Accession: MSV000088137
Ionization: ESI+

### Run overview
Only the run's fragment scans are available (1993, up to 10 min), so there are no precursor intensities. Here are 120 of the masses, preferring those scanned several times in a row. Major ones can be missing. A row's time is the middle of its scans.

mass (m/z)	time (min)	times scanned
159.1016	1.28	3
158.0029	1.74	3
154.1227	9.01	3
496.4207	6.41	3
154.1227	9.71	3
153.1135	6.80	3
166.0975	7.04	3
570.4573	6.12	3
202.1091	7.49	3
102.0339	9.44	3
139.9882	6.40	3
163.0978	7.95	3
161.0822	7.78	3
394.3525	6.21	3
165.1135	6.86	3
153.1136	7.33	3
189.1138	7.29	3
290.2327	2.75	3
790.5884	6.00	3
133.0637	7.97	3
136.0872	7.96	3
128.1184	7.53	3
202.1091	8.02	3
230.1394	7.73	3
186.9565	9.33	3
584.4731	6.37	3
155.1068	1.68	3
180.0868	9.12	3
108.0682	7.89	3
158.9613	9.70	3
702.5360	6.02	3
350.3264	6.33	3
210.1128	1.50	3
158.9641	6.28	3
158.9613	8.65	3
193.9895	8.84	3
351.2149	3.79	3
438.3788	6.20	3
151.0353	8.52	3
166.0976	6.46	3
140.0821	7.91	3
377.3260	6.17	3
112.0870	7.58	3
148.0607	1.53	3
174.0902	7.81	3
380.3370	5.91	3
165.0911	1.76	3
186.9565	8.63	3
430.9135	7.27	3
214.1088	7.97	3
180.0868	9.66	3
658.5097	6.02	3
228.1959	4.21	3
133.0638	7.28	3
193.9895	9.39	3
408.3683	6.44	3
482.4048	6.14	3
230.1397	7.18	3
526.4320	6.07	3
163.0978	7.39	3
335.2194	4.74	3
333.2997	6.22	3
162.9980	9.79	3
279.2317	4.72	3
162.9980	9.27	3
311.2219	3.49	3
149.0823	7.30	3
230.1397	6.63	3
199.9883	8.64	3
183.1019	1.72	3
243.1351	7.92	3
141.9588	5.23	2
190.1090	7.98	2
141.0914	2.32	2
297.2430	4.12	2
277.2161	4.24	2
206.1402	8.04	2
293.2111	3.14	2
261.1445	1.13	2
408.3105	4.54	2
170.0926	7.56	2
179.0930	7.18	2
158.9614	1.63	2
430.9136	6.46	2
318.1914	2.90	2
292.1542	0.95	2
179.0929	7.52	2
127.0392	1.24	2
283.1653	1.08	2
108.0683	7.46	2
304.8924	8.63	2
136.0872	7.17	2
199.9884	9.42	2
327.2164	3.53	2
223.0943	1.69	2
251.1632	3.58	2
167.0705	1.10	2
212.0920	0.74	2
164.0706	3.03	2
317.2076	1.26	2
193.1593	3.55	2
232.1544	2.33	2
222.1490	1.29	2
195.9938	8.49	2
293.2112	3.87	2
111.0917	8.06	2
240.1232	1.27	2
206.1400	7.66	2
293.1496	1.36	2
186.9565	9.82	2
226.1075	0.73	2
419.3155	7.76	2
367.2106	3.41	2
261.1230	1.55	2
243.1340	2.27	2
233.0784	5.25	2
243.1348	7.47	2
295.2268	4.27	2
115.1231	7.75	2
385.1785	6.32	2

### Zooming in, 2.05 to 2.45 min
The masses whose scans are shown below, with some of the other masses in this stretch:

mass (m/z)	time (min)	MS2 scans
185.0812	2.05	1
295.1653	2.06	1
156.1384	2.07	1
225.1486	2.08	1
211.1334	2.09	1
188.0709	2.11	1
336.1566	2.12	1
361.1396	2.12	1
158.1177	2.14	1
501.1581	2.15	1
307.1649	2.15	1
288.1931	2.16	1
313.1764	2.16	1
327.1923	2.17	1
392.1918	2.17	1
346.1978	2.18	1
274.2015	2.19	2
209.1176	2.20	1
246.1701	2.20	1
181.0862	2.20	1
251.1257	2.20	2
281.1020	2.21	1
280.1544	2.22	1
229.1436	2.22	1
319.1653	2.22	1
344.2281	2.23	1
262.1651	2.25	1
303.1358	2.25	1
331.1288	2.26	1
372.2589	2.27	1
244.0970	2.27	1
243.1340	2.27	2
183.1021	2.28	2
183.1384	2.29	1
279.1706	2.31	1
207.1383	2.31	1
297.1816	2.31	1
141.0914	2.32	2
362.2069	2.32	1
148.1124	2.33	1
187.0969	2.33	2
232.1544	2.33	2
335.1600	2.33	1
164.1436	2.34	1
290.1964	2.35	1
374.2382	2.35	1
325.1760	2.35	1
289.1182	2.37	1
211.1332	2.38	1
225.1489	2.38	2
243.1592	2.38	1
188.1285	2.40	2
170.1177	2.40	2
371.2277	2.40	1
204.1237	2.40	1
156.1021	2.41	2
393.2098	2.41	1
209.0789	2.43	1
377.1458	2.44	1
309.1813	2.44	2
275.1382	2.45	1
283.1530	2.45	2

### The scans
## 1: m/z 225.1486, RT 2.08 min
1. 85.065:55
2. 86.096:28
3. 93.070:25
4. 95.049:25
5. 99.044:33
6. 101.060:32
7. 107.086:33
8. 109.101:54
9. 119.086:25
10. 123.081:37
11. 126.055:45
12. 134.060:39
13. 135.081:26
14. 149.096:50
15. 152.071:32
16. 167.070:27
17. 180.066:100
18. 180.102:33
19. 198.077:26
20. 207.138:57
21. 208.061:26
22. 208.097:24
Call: Precursor loses H2O to 207.138. Fragments with one fitting formula: 152.071 C8H10NO2+, 149.096 C10H13O+, 135.081 C9H11O+, 123.081 C8H11O+, 119.086 C9H11+, 109.101 C8H13+, 107.086 C8H11+, 101.060 C5H9O2+, 99.044 C5H7O2+, 95.049 C6H7O+, 93.070 C7H9+, 86.096 C5H12N+, 85.065 C5H9O+. No formula scored well. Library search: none.

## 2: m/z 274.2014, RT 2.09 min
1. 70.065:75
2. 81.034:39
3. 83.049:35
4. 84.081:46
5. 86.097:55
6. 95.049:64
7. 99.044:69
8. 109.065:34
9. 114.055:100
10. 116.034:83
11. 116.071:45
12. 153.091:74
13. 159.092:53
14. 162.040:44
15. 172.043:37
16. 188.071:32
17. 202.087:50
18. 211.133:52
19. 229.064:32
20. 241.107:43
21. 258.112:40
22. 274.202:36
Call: Tentative composition C14H28NO4+. Confidence 0.83.
Peak formulas, by exact mass: 70.065 C4H8N+; 81.034 C5H5O+; 83.049 C5H7O+; 84.081 C5H10N+; 86.097 C5H12N+; 95.049 C6H7O+; 99.044 C5H7O2+; 109.065 C7H9O+; 114.055 C5H8NO2+; 116.034 C4H6NO3+; 116.071 C5H10NO2+; 211.133 C12H19O3+; 274.202 C14H28NO4+ precursor

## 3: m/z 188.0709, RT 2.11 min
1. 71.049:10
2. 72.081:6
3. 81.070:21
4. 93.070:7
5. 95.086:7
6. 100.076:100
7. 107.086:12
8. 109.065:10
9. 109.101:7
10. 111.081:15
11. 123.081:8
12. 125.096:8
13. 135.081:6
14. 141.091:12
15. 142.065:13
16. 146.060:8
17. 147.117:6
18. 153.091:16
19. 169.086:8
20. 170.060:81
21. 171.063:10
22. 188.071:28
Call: Composition C11H10NO2+; not identified further. Possibly formed in the source.

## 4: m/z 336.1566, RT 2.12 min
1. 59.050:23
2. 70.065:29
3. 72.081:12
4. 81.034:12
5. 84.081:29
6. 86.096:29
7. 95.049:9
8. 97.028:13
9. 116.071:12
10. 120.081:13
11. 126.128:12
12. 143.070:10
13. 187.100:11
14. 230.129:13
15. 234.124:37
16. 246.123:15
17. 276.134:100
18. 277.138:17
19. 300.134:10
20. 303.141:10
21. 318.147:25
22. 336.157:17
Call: Tentative composition C19H23NNaO3+. This ion alone may not settle the call. Confidence 0.66.
Peak formulas, by exact mass: 59.050 C3H7O+; 70.065 C4H8N+; 72.081 C4H10N+; 81.034 C5H5O+; 84.081 C5H10N+; 86.096 C5H12N+; 95.049 C6H7O+; 97.028 C5H5O2+; 116.071 C5H10NO2+; 120.081 C8H10N+; 126.128 C8H16N+; 143.070 C7H11O3+; 187.100 C12H13NO+•; 230.129 C13H19NaO2+•; 246.123 C13H19NaO3+•; 318.147 C19H21NNaO2+; 336.157 C19H23NNaO3+ precursor

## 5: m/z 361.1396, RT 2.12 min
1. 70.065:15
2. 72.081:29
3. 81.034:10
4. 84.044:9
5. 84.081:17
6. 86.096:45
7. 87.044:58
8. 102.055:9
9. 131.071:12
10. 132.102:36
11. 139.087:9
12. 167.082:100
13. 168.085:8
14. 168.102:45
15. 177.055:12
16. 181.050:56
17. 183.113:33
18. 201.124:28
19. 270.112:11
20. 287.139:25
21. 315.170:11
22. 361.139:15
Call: Tentative composition C18H21N2O6+. Confidence 0.57.
Peak formulas, by exact mass: 70.065 C4H8N+; 72.081 C4H10N+; 81.034 C5H5O+; 84.044 C4H6NO+; 84.081 C5H10N+; 86.096 C5H12N+; 87.044 C4H7O2+; 102.055 C4H8NO2+; 131.071 C6H11O3+; 132.102 C6H14NO2+; 139.087 C7H11N2O+; 167.082 C8H11N2O2+; 168.102 C9H14NO2+; 177.055 C10H9O3+; 181.050 C9H9O4+; 183.113 C9H15N2O2+; 270.112 C16H16NO3+; 287.139 C16H19N2O3+; 361.139 C18H21N2O6+ precursor

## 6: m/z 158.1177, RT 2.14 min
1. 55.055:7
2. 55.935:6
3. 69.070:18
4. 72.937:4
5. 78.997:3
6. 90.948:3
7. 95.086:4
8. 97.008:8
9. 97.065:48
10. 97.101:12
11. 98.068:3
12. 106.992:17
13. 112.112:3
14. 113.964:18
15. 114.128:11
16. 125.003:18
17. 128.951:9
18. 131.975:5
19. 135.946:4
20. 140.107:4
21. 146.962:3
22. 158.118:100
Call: Likely formula C8H15NO2 ([M+H]+, ion C8H16NO2+). Confidence 0.82.
Peak formulas, by exact mass: 55.055 C4H7+; 69.070 C5H9+; 95.086 C7H11+; 97.065 C6H9O+; 97.101 C7H13+; 112.112 C7H14N+; 114.128 C7H16N+; 140.107 C8H14NO+; 158.118 C8H16NO2+ precursor

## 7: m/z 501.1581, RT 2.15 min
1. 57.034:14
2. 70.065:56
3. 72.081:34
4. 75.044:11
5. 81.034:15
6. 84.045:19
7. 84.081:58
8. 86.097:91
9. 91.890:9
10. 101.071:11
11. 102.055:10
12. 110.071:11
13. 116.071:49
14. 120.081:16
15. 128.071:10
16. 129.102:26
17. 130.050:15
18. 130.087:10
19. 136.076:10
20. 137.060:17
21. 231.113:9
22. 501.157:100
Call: Fragments with one fitting formula: 137.060 C8H9O2+, 136.076 C8H10NO+, 130.087 C6H12NO2+, 130.050 C5H8NO3+, 129.102 C6H13N2O+, 128.071 C6H10NO2+, 120.081 C8H10N+, 116.071 C5H10NO2+, 110.071 C5H8N3+, 102.055 C4H8NO2+, 101.071 C4H9N2O+, 86.097 C5H12N+, 84.081 C5H10N+, 84.045 C4H6NO+, 81.034 C5H5O+, 75.044 C3H7O2+, 72.081 C4H10N+, 70.065 C4H8N+, 57.034 C3H5O+. No formula scored well. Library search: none.

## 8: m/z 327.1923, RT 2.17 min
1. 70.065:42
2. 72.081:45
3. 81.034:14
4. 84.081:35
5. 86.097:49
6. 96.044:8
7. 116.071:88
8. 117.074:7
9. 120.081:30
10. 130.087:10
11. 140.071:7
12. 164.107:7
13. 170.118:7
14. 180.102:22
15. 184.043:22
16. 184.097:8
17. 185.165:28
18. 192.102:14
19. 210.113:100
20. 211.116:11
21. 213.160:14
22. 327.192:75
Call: Tentative composition C16H27N2O5+. Confidence 0.74.
Peak formulas, by exact mass: 70.065 C4H8N+; 72.081 C4H10N+; 81.034 C5H5O+; 84.081 C5H10N+; 86.097 C5H12N+; 96.044 C5H6NO+; 116.071 C5H10NO2+; 120.081 C8H10N+; 130.087 C6H12NO2+; 140.071 C7H10NO2+; 164.107 C10H14NO+; 170.118 C9H16NO2+; 180.102 C10H14NO2+; 184.097 C9H14NO3+; 185.165 C10H21N2O+; 192.102 C11H14NO2+; 210.113 C11H16NO3+; 213.160 C11H21N2O2+; 327.192 C16H27N2O5+ precursor

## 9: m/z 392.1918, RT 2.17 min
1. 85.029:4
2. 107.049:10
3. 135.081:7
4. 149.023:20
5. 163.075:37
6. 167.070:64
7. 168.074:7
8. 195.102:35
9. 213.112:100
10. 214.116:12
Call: Tentatively Dihydrosyringin, COc1cc(CCCO)cc(OC)c1OC1OC(CO)C(O)C(O)C1O or a related isomer (C17H26O9, [M+NH4]+). Confidence 0.62. Class: Organooxygen compounds.
Peak formulas, by exact mass: 85.029 C4H5O2+; 107.049 C7H7O+; 135.081 C9H11O+; 149.023 C8H5O3+; 163.075 C10H11O2+; 167.070 C9H11O3+; 195.102 C11H15O3+; 213.112 C11H17O4+

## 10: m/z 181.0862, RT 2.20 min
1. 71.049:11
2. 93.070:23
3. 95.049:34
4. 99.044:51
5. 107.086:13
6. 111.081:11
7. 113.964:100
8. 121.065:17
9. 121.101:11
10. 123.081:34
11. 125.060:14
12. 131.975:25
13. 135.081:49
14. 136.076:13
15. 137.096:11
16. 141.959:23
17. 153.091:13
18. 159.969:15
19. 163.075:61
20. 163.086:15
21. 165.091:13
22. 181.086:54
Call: Composition C10H13O3+; not identified further. Confidence 0.99.
Peak formulas, by exact mass: 71.049 C4H7O+; 93.070 C7H9+; 95.049 C6H7O+; 99.044 C5H7O2+; 107.086 C8H11+; 111.081 C7H11O+; 121.065 C8H9O+; 123.081 C8H11O+; 125.060 C7H9O2+; 135.081 C9H11O+; 137.096 C9H13O+; 153.091 C9H13O2+; 163.075 C10H11O2+; 181.086 C10H13O3+ precursor

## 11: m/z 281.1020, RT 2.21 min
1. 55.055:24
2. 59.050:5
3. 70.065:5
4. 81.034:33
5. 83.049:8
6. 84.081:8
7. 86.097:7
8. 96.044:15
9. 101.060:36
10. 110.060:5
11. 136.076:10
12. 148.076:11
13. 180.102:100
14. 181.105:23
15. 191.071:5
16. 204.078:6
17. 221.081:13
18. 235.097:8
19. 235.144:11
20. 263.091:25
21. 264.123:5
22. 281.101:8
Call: Tentative composition C14H17O6+.

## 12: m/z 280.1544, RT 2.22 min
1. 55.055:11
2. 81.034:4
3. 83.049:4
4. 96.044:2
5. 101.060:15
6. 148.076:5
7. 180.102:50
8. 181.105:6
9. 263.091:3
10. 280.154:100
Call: Tentative composition C15H22NO4+. Confidence 0.74.
Peak formulas, by exact mass: 55.055 C4H7+; 81.034 C5H5O+; 83.049 C5H7O+; 96.044 C5H6NO+; 101.060 C5H9O2+; 148.076 C9H10NO+; 180.102 C10H14NO2+; 280.154 C15H22NO4+ precursor

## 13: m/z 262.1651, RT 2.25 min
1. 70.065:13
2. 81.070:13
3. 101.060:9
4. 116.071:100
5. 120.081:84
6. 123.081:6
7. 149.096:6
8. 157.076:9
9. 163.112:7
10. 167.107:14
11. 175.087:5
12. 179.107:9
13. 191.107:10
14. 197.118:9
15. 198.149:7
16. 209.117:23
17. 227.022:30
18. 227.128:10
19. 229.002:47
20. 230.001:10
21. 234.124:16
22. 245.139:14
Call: Tentative composition C12H24NO5+. Confidence 0.59.
Peak formulas, by exact mass: 70.065 C4H8N+; 81.070 C6H9+; 101.060 C5H9O2+; 116.071 C5H10NO2+; 120.081 C8H10N+; 123.081 C8H11O+; 149.096 C10H13O+; 163.112 C11H15O+; 167.107 C10H15O2+; 179.107 C11H15O2+; 191.107 C12H15O2+; 197.118 C11H17O3+; 198.149 C11H20NO2+; 209.117 C12H17O3+; 227.128 C12H19O4+; 245.139 C12H21O5+

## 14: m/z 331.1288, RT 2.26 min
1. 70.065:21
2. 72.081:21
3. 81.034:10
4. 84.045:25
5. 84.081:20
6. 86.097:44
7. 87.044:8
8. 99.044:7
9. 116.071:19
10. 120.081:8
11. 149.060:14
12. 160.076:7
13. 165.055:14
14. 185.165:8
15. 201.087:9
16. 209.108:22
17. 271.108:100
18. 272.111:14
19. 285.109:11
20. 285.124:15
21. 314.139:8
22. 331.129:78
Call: Likely formula C17H18N2O5 ([M+H]+, ion C17H19N2O5+). Confidence 0.79.
Peak formulas, by exact mass: 70.065 C4H8N+; 72.081 C4H10N+; 81.034 C5H5O+; 84.045 C4H6NO+; 84.081 C5H10N+; 86.097 C5H12N+; 87.044 C4H7O2+; 99.044 C5H7O2+; 116.071 C5H10NO2+; 120.081 C8H10N+; 149.060 C9H9O2+; 160.076 C10H10NO+; 165.055 C9H9O3+; 201.087 C8H13N2O4+; 209.108 C14H13N2+; 271.108 C15H15N2O3+; 285.124 C16H17N2O3+; 331.129 C17H19N2O5+ precursor

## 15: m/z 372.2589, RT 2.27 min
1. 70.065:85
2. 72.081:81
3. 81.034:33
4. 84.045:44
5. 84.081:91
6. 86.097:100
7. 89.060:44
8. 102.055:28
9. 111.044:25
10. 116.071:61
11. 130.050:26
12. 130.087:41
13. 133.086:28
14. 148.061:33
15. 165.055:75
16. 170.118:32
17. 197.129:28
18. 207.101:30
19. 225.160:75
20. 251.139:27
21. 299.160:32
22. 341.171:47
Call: Composition C16H38NO8+; not identified further. This scan alone may not settle the call. Confidence 0.91.
Peak formulas, by exact mass: 81.034 C5H5O+; 89.060 C4H9O2+; 111.044 C6H7O2+; 133.086 C6H13O3+; 165.055 C9H9O3+; 170.118 C9H16NO2+

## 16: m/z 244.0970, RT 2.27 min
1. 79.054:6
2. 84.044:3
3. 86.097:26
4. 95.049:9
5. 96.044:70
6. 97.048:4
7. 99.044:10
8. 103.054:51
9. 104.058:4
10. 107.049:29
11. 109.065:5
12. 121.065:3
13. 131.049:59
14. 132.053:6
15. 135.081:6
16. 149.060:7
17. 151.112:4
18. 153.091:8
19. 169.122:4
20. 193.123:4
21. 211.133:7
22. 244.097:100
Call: Tentative composition C14H14NO3+. Confidence 0.86.
Peak formulas, by exact mass: 79.054 C6H7+; 84.044 C4H6NO+; 95.049 C6H7O+; 96.044 C5H6NO+; 99.044 C5H7O2+; 103.054 C8H7+; 107.049 C7H7O+; 109.065 C7H9O+; 121.065 C8H9O+; 131.049 C9H7O+; 135.081 C9H11O+; 149.060 C9H9O2+; 244.097 C14H14NO3+ precursor

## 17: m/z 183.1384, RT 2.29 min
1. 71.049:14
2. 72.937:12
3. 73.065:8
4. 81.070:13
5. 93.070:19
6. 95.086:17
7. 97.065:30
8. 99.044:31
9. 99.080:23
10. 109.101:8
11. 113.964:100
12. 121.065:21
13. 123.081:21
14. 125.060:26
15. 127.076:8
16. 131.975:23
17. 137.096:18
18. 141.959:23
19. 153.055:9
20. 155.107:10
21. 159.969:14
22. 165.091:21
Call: Composition C11H19O2+; not identified further. This scan alone may not settle the call. Confidence 0.97.
Peak formulas, by exact mass: 71.049 C4H7O+; 73.065 C4H9O+; 81.070 C6H9+; 93.070 C7H9+; 95.086 C7H11+; 97.065 C6H9O+; 99.044 C5H7O2+; 99.080 C6H11O+; 109.101 C8H13+; 121.065 C8H9O+; 123.081 C8H11O+; 125.060 C7H9O2+; 127.076 C7H11O2+; 137.096 C9H13O+; 155.107 C9H15O2+

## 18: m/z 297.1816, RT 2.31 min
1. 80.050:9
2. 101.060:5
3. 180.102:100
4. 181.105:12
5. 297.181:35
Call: Fragments with one fitting formula: 101.060 C5H9O2+, 80.050 C5H6N+. Formula candidates: C15H25N2O4+ 0.35. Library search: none.

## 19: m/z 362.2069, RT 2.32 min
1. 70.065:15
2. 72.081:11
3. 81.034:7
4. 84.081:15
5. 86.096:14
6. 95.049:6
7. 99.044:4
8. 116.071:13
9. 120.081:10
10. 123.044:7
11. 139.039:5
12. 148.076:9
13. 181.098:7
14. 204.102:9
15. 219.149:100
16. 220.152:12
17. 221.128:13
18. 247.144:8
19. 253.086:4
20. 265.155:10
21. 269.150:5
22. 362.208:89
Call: Tentative composition C19H28N3O4+. Confidence 0.66.
Peak formulas, by exact mass: 70.065 C4H8N+; 72.081 C4H10N+; 81.034 C5H5O+; 84.081 C5H10N+; 86.096 C5H12N+; 95.049 C6H7O+; 99.044 C5H7O2+; 116.071 C5H10NO2+; 120.081 C8H10N+; 123.044 C7H7O2+; 139.039 C7H7O3+; 148.076 C9H10NO+; 181.098 C9H13N2O2+; 204.102 C12H14NO2+; 219.149 C13H19N2O+; 221.128 C12H17N2O2+; 247.144 C14H19N2O2+; 265.155 C14H21N2O3+; 269.150 C13H21N2O4+; 362.208 C19H28N3O4+ precursor
Structure candidates for C19H27N3O4 [M+H]+, most likely first: Phe-Val-Pro, CC(C)C(NC(=O)C(N)Cc1ccccc1)C(=O)N1CCCC1C(=O)O (6%); Val-Phe-Pro, CC(C)C(N)C(=O)NC(Cc1ccccc1)C(=O)N1CCCC1C(=O)O (5%); other (89%)

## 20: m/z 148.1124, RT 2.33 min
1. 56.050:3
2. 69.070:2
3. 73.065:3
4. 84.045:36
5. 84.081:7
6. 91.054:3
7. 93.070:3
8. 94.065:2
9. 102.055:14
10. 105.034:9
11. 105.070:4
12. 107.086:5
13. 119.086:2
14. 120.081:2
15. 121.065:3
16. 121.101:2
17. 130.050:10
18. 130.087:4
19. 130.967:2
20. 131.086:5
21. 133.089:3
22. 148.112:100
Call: Tentative composition C10H14N+. This scan alone may not settle the call.

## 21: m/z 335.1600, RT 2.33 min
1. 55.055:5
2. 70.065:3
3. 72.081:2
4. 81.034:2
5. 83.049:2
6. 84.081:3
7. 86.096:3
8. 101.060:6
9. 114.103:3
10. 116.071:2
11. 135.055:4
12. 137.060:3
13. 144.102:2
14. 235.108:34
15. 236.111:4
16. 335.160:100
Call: Likely formula C17H22N2O5 ([M+H]+, ion C17H23N2O5+). This scan alone may not settle the call. Confidence 0.73.
Peak formulas, by exact mass: 55.055 C4H7+; 70.065 C4H8N+; 72.081 C4H10N+; 81.034 C5H5O+; 83.049 C5H7O+; 84.081 C5H10N+; 86.096 C5H12N+; 101.060 C5H9O2+; 116.071 C5H10NO2+; 135.055 C7H7N2O+; 137.060 C8H9O2+; 144.102 C7H14NO2+; 235.108 C12H15N2O3+; 335.160 C17H23N2O5+ precursor

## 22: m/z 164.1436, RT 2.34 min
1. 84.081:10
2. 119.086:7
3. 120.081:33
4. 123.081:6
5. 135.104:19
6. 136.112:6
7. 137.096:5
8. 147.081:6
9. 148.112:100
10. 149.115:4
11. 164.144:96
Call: Likely formula C11H17N ([M+H]+, ion C11H18N+). Confidence 0.84.
Peak formulas, by exact mass: 84.081 C5H10N+; 119.086 C9H11+; 120.081 C8H10N+; 135.104 C9H13N+•; 136.112 C9H14N+; 148.112 C10H14N+; 164.144 C11H18N+ precursor

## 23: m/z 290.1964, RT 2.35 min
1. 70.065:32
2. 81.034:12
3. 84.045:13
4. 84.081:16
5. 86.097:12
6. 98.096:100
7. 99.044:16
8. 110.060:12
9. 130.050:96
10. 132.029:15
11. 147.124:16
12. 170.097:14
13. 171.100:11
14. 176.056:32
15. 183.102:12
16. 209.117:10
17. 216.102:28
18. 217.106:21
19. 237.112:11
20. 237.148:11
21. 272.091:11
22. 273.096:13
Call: Tentative composition C14H28NO5+. This scan alone may not settle the call. Confidence 0.78.
Peak formulas, by exact mass: 70.065 C4H8N+; 81.034 C5H5O+; 84.045 C4H6NO+; 84.081 C5H10N+; 86.097 C5H12N+; 98.096 C6H12N+; 99.044 C5H7O2+; 110.060 C6H8NO+; 130.050 C5H8NO3+; 132.029 C4H6NO4+; 176.056 C6H10NO5+; 209.117 C12H17O3+; 237.148 C14H21O3+

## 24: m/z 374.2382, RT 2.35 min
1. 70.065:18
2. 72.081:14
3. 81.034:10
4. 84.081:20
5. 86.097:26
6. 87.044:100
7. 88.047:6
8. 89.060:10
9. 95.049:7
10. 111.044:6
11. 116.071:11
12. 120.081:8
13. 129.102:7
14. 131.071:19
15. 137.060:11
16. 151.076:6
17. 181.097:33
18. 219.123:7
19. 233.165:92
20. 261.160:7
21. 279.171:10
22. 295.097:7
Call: Fragments with one fitting formula: 137.060 C8H9O2+, 131.071 C6H11O3+, 129.102 C6H13N2O+, 120.081 C8H10N+, 116.071 C5H10NO2+, 111.044 C6H7O2+, 95.049 C6H7O+, 89.060 C4H9O2+, 87.044 C4H7O2+, 86.097 C5H12N+, 84.081 C5H10N+, 81.034 C5H5O+, 72.081 C4H10N+, 70.065 C4H8N+. No formula scored well. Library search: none.

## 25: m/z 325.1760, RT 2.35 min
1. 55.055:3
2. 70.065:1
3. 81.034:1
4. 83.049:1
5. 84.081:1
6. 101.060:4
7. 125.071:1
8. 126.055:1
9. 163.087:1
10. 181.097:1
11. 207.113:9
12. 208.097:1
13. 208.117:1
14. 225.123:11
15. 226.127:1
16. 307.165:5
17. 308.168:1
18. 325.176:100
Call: Tentative composition C16H25N2O5+. This scan alone may not settle the call. Confidence 0.87.
Peak formulas, by exact mass: 55.055 C4H7+; 70.065 C4H8N+; 81.034 C5H5O+; 83.049 C5H7O+; 84.081 C5H10N+; 101.060 C5H9O2+; 125.071 C6H9N2O+; 126.055 C6H8NO2+; 163.087 C9H11N2O+; 181.097 C9H13N2O2+; 207.113 C11H15N2O2+; 208.097 C11H14NO3+; 225.123 C11H17N2O3+; 307.165 C16H23N2O4+; 325.176 C16H25N2O5+ precursor

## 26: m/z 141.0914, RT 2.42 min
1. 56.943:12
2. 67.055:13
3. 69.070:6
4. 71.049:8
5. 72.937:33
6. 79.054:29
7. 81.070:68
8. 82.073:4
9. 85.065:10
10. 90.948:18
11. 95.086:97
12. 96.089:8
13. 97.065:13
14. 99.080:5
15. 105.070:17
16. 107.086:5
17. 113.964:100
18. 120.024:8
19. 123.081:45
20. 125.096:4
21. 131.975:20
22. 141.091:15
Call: Composition C8H13O2+; not identified further. Confidence 1.00.
Peak formulas, by exact mass: 67.055 C5H7+; 69.070 C5H9+; 71.049 C4H7O+; 79.054 C6H7+; 81.070 C6H9+; 85.065 C5H9O+; 95.086 C7H11+; 97.065 C6H9O+; 99.080 C6H11O+; 105.070 C8H9+; 123.081 C8H11O+; 141.091 C8H13O2+ precursor

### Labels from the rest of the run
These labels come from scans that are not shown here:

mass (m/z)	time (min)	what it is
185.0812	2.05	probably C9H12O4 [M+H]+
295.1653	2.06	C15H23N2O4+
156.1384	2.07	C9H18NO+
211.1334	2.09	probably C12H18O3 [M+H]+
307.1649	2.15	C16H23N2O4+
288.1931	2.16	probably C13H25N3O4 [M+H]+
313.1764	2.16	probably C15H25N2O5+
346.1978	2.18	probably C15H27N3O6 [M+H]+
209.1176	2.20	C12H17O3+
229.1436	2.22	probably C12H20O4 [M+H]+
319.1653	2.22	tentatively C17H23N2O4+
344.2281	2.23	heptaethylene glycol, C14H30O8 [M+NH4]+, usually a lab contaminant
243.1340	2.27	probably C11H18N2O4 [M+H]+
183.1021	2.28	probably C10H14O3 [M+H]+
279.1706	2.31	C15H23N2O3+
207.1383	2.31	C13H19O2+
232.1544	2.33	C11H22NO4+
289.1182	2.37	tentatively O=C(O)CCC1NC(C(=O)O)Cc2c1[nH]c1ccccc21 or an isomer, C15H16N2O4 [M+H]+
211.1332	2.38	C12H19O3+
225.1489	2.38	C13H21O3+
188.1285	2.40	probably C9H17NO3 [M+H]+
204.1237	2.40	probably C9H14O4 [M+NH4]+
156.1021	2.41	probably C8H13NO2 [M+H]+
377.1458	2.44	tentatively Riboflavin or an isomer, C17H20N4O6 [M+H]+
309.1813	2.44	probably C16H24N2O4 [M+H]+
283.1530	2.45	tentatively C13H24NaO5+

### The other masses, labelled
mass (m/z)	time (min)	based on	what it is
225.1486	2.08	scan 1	unknown
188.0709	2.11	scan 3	probably C11H10NO2+
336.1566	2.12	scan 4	tentatively C19H23NNaO3+
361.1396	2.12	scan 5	tentatively C18H21N2O6+
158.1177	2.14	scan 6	probably C8H15NO2 [M+H]+
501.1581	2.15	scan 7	unknown
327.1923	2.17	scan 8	tentatively C16H27N2O5+
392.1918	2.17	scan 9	tentatively Dihydrosyringin or an isomer, C17H26O9 [M+NH4]+
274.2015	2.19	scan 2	tentatively C14H28NO4+
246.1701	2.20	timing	probably [M+NH4]+ of the molecule that gives 229.1436 (C12H20O4)
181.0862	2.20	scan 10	C10H13O3+
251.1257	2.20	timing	probably [M+Na]+ of the molecule that gives 229.1436 (C12H20O4)
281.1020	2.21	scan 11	tentatively C14H17O6+
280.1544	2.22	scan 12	tentatively C15H22NO4+
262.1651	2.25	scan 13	tentatively C12H24NO5+
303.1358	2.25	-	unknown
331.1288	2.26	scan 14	probably C17H18N2O5 [M+H]+
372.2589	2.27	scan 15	probably C16H38NO8+
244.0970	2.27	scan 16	tentatively C14H14NO3+
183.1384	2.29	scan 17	probably C11H19O2+
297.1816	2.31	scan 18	unknown
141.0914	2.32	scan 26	C8H13O2+
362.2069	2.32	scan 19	tentatively C19H28N3O4+
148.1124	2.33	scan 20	tentatively C10H14N+
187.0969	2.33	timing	probably [M+H]+ of the molecule that gives 204.1237 (C9H14O4)
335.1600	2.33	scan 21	probably C17H22N2O5 [M+H]+
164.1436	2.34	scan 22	probably C11H17N [M+H]+
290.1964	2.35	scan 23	tentatively C14H28NO5+
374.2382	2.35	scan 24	unknown
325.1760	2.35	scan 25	tentatively C16H25N2O5+
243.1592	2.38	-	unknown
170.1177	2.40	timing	probably [M+H-H2O]+ of the molecule that gives 188.1285 (C9H17NO3)
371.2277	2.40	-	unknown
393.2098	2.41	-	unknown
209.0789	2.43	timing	probably [M+Na]+ of the molecule that gives 204.1237 (C9H14O4)
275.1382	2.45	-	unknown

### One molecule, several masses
- At 2.22 min, 3 masses probably come from one molecule, C12H20O4: 229.1436 [M+H]+, 251.1257 [M+Na]+ and 246.1701 [M+NH4]+.
- At 2.40 min, 2 masses probably come from one molecule, C9H17NO3: 188.1285 [M+H]+ and 170.1177 [M+H-H2O]+.
- At 2.40 min, 3 masses probably come from one molecule, C9H14O4: 204.1237 [M+NH4]+, 187.0969 [M+H]+ and 209.0789 [M+Na]+.